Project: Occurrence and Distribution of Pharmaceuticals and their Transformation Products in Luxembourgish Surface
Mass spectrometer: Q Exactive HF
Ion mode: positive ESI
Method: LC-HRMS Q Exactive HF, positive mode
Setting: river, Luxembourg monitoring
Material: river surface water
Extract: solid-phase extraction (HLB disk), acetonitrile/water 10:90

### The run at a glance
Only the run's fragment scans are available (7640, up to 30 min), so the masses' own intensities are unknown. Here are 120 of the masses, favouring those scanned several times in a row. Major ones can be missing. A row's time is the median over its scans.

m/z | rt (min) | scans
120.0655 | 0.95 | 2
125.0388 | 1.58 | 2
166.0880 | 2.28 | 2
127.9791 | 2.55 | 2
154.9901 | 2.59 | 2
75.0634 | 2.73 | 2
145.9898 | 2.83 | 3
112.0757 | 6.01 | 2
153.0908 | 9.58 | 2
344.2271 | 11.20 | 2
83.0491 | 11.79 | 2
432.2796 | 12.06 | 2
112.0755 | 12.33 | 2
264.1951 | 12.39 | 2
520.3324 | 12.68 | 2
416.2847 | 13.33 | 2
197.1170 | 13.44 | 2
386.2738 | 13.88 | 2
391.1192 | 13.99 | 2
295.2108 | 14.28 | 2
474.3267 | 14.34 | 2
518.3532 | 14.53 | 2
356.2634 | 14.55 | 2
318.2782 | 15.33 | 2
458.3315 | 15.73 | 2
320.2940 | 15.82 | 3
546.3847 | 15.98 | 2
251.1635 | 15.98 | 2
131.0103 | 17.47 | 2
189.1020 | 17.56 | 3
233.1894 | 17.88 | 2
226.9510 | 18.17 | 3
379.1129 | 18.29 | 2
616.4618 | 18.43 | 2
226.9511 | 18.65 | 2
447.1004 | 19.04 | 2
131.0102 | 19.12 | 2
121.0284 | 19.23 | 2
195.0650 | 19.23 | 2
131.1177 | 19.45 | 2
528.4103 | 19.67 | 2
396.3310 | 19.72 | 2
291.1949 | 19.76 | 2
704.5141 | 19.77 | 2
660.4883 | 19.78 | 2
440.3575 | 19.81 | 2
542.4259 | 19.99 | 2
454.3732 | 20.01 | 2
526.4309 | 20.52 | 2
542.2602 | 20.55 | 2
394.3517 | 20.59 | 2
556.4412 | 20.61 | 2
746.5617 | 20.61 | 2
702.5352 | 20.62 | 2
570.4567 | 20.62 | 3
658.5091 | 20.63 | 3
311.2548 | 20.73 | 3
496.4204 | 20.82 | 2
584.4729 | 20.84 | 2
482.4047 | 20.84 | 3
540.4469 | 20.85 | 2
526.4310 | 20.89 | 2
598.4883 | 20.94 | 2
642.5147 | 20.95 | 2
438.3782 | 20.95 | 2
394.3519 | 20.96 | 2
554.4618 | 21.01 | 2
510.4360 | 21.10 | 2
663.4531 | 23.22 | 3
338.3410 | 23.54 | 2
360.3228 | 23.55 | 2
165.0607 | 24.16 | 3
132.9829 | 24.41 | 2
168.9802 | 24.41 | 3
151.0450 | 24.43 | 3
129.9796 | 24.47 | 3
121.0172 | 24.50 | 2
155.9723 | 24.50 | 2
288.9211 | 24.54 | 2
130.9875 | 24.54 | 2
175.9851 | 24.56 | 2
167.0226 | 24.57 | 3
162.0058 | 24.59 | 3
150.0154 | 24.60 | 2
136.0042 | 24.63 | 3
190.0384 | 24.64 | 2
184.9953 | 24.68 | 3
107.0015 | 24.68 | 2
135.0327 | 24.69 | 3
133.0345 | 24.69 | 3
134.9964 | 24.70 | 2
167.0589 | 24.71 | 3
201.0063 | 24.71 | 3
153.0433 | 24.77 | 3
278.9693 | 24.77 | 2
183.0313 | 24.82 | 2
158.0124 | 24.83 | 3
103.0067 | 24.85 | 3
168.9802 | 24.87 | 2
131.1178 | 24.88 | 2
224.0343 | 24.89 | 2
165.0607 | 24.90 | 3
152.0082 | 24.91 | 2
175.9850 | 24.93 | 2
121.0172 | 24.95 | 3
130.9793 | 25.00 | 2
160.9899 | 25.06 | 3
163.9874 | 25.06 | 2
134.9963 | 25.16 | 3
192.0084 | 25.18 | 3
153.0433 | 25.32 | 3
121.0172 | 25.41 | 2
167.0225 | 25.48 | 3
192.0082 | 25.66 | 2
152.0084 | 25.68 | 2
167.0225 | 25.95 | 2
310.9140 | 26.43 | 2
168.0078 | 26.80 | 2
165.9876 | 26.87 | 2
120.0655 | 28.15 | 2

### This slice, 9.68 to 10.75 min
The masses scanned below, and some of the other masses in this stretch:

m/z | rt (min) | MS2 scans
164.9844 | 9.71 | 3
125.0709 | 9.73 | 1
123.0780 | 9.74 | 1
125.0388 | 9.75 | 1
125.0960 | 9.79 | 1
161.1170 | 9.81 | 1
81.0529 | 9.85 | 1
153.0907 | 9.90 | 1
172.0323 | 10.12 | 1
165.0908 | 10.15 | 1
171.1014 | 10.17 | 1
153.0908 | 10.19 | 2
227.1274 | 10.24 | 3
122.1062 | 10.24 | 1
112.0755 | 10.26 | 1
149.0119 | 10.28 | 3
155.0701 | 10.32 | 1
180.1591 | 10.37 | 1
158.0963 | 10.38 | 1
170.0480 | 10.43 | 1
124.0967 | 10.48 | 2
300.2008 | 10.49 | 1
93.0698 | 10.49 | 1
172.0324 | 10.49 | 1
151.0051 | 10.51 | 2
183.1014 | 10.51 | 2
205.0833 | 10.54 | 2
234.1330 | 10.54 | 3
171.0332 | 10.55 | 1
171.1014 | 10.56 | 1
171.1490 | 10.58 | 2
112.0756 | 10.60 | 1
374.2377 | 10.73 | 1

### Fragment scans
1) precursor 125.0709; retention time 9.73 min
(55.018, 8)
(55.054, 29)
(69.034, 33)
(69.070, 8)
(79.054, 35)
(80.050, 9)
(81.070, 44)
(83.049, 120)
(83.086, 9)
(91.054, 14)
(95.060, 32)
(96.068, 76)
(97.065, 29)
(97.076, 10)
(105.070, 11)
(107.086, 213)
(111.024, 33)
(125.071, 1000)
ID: C6H9N2O+; most likely C6H8N2O as [M+H]+. No structure assigned.

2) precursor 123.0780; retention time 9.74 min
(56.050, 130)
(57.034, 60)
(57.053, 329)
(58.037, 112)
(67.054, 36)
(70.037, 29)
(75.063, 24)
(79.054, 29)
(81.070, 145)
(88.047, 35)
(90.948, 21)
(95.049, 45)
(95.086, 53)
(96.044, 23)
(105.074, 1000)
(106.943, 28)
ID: Low-mass fragments fit 81.070 C6H9+, 57.034 C3H5O+, 56.050 C3H6N+.

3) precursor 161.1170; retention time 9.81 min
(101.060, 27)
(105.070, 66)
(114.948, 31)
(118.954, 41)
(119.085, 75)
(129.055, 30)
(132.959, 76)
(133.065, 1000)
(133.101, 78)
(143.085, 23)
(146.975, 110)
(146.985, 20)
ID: No confident match or formula.

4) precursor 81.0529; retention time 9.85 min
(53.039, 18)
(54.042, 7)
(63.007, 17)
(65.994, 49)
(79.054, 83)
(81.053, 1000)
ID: Tentative composition C5H6N+. What was isolated is the M+1 isotope of that ion.

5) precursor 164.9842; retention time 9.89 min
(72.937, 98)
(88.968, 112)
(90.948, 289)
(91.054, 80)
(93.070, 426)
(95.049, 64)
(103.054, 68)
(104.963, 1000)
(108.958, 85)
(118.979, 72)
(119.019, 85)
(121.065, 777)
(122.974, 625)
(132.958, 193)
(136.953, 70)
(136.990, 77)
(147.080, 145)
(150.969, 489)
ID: Probably not a sample metabolite as such: iron adduct ion, FeC3H9O4+. (p = 0.97)

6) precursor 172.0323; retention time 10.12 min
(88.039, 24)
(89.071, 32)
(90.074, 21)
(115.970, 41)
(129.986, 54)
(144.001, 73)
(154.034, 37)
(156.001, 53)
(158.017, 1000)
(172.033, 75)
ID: Likely metal adduct ion. (p = 0.56)

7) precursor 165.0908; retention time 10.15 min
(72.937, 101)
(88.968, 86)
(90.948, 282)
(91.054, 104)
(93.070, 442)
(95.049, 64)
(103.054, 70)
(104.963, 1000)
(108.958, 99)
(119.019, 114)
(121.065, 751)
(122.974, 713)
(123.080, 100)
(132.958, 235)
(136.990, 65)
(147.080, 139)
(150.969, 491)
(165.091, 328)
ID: Tentative composition C10H13O2+. Some main peaks are unassigned, so the spectrum may be mixed.

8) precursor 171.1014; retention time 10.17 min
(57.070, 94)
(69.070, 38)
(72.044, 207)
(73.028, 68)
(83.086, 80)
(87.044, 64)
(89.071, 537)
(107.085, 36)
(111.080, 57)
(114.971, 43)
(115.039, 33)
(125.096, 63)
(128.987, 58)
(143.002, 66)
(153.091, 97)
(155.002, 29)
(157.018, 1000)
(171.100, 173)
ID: Tentative composition C9H15O3+. This ion alone may not settle the call.

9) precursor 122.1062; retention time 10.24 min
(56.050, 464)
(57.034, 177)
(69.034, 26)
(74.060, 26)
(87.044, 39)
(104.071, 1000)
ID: No annotation.

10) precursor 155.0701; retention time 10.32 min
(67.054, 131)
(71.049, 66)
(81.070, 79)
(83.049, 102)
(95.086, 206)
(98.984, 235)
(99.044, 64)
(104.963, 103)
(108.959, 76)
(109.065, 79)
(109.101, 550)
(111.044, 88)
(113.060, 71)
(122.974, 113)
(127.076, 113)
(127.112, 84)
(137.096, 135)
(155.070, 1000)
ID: Tentative composition C8H11O3+. May be an in-source fragment.

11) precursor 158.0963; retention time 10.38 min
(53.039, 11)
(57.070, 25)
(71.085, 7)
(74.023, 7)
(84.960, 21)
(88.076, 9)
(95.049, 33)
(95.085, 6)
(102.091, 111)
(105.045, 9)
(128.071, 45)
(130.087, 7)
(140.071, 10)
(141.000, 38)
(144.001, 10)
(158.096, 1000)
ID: Tentative composition C11H12N+. A better scan would help confirm this.

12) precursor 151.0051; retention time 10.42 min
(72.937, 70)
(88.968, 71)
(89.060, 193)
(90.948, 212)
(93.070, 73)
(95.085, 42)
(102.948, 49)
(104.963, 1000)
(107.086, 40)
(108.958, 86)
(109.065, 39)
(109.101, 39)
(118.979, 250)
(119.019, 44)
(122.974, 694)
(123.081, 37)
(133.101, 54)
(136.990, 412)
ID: Likely inorganic or metal-containing ion. (p = 0.80)

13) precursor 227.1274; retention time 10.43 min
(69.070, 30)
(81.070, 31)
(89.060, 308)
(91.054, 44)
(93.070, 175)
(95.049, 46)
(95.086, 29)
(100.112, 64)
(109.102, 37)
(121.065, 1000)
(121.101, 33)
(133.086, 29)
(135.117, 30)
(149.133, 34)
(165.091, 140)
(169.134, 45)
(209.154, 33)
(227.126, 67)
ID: C12H19O4+; most likely C12H18O4 as [M+H]+. No structure assigned. (p = 0.81).
Chance of each structure for C12H18O4 [M+H]+:
- 2-[2-(2-phenoxyethoxy)ethoxy]ethanol, OCCOCCOCCOc1ccccc1 (0.43)
- other (0.57)
Fragment ions:
- 227.126 = C12H19O4+ precursor
- 165.091 = C10H13O2+ (C2H6O2 lost)
- 121.065 = C8H9O+
- 95.049 = C6H7O+
- 93.070 = C7H9+
- 91.054 = C7H7+
- 89.060 = C4H9O2+

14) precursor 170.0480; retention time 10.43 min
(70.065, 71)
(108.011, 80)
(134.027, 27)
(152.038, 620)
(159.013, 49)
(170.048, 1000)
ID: [M+H]+ of C4H11NO4S; best candidate, uncertain: 2-(2-hydroxyethylamino)ethanesulfonic acid, O=S(=O)(O)CCNCCO. (p = 0.58).
Chance of each structure for C4H11NO4S [M+H]+:
- 2-(2-hydroxyethylamino)ethanesulfonic acid, O=S(=O)(O)CCNCCO (0.58)
- other (0.42)
Fragment ions:
- 170.048 = C4H12NO4S+ precursor
- 152.038 = C4H10NO3S+ (H2O lost)
- 134.027 = C4H8NO2S+ (2 H2O lost)
- 108.011 = C2H6NO2S+ (C2H6O2 lost)
- 70.065 = C4H8N+

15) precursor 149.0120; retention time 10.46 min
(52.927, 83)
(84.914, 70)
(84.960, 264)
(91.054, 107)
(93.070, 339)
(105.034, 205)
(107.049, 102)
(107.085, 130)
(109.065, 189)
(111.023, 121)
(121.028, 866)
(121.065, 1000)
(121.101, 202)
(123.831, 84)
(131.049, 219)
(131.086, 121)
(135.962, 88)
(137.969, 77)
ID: Unknown.

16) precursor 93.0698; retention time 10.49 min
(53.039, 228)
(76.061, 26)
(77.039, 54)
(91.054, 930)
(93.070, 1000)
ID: Ion formula C7H9+; adduct and structure open.

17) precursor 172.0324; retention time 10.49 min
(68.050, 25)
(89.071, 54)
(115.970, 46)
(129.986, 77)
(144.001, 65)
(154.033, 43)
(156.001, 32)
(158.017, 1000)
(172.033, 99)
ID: Likely metal adduct ion. (p = 0.56)

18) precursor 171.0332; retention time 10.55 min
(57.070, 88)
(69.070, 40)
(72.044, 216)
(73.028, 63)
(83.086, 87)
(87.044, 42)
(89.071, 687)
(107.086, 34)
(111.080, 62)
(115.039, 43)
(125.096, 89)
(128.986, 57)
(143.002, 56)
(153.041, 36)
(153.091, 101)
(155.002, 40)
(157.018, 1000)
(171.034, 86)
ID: Probably not a sample metabolite as such: calcium adduct ion, CaC6H11O3+. (p = 0.57)

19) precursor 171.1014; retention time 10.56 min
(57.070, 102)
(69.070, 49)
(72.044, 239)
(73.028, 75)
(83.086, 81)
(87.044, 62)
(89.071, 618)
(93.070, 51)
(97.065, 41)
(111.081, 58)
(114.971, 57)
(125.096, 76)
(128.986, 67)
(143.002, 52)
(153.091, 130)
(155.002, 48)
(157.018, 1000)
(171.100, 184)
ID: Tentative composition C9H15O3+. This ion alone may not settle the call.

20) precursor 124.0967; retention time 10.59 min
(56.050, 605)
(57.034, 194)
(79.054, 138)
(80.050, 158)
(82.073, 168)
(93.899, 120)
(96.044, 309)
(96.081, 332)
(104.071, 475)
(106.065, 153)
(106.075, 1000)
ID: No confident match or formula.

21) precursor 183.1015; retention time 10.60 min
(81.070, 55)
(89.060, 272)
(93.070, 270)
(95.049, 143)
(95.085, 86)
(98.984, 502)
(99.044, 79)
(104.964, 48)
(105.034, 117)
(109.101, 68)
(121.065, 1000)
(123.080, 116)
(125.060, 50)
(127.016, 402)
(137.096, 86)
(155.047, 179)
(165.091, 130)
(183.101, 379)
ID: C10H15O3+; most likely C10H14O3 as [M+H]+. No structure assigned. (p = 0.84).
Chance of each structure for C10H14O3 [M+H]+:
- 2-(2-phenoxyethoxy)ethanol, OCCOCCOc1ccccc1 (0.22)
- other (0.78)
Fragment ions:
- 183.101 = C10H15O3+ precursor
- 165.091 = C10H13O2+ (H2O lost)
- 137.096 = C9H13O+ (CH2O2 lost)
- 125.060 = C7H9O2+ (C3H6O lost)
- 123.080 = C8H11O+ (C2H4O2 lost)
- 121.065 = C8H9O+ (C2H6O2 lost)
- 109.101 = C8H13+ (C2H2O3 lost)
- 105.034 = C7H5O+
- 99.044 = C5H7O2+ (C5H8O lost)
- 95.085 = C7H11+ (C3H4O3 lost)
- 95.049 = C6H7O+ (C4H8O2 lost)
- 93.070 = C7H9+ (C3H6O3 lost)
- 89.060 = C4H9O2+ (C6H6O lost)
- 81.070 = C6H9+

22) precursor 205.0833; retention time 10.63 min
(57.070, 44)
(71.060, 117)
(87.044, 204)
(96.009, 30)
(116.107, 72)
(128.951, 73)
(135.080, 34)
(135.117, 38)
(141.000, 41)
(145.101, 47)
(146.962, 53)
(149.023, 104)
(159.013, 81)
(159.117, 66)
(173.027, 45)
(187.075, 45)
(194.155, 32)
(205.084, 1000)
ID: Ion formula C10H14NaO3+; adduct and structure open. This ion alone may not settle the call.

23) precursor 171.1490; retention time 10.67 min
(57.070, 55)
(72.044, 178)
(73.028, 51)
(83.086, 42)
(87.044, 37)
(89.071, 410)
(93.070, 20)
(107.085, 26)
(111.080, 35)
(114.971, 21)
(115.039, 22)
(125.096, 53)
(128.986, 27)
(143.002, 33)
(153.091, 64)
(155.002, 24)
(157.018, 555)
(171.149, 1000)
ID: Tentative composition C9H19N2O+.

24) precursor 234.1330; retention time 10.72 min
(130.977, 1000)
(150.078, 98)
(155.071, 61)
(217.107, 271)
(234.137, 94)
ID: Tentative composition C10H20NO5+. A better scan would help confirm this.

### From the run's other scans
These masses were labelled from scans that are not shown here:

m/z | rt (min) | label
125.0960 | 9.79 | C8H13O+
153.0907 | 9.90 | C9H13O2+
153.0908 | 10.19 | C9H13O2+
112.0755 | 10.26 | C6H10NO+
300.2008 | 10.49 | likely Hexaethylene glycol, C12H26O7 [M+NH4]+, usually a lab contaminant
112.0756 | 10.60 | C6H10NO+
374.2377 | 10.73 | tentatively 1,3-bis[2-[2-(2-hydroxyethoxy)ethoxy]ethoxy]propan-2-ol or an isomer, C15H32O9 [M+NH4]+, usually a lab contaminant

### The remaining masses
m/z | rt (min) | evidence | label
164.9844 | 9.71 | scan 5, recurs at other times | probably an iron adduct ion (perhaps background, or a peak's tail)
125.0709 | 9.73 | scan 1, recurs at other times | probably C6H8N2O [M+H]+ (perhaps background, or a peak's tail)
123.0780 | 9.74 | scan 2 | unlabelled
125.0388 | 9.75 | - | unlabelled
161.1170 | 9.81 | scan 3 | unlabelled
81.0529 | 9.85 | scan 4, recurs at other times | perhaps an isotope peak of C5H6N+ (perhaps background, or a peak's tail)
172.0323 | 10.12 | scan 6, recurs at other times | probably a metal adduct ion (perhaps background, or a peak's tail)
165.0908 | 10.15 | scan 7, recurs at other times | tentatively C10H13O2+ (the spectrum may be mixed) (perhaps background, or a peak's tail)
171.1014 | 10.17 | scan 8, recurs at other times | tentatively C9H15O3+ (perhaps background, or a peak's tail)
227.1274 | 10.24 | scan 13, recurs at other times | probably C12H18O4 [M+H]+ (perhaps background, or a peak's tail)
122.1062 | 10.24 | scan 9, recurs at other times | unlabelled (perhaps background, or a peak's tail)
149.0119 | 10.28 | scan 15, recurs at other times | unlabelled (perhaps background, or a peak's tail)
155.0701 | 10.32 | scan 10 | tentatively C8H11O3+
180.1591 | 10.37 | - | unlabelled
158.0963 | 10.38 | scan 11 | tentatively C11H12N+
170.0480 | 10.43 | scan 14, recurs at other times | tentatively 2-(2-hydroxyethylamino)ethanesulfonic acid, C4H11NO4S [M+H]+ (perhaps background, or a peak's tail)
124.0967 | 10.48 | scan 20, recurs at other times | unlabelled (perhaps background, or a peak's tail)
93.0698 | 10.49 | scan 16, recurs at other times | probably C7H9+ (perhaps background, or a peak's tail)
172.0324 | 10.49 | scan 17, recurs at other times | probably a metal adduct ion (perhaps background, or a peak's tail)
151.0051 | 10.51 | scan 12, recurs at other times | probably an inorganic or metal-containing ion (perhaps background, or a peak's tail)
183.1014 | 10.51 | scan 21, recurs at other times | probably C10H14O3 [M+H]+ (perhaps background, or a peak's tail)
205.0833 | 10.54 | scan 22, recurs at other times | probably C10H14NaO3+ (perhaps background, or a peak's tail)
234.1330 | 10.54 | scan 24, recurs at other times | tentatively C10H20NO5+ (perhaps background, or a peak's tail)
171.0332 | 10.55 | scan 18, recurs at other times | probably a calcium adduct ion (perhaps background, or a peak's tail)
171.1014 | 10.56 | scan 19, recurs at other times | tentatively C9H15O3+ (perhaps background, or a peak's tail)
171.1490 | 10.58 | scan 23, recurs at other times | tentatively C9H19N2O+ (perhaps background, or a peak's tail)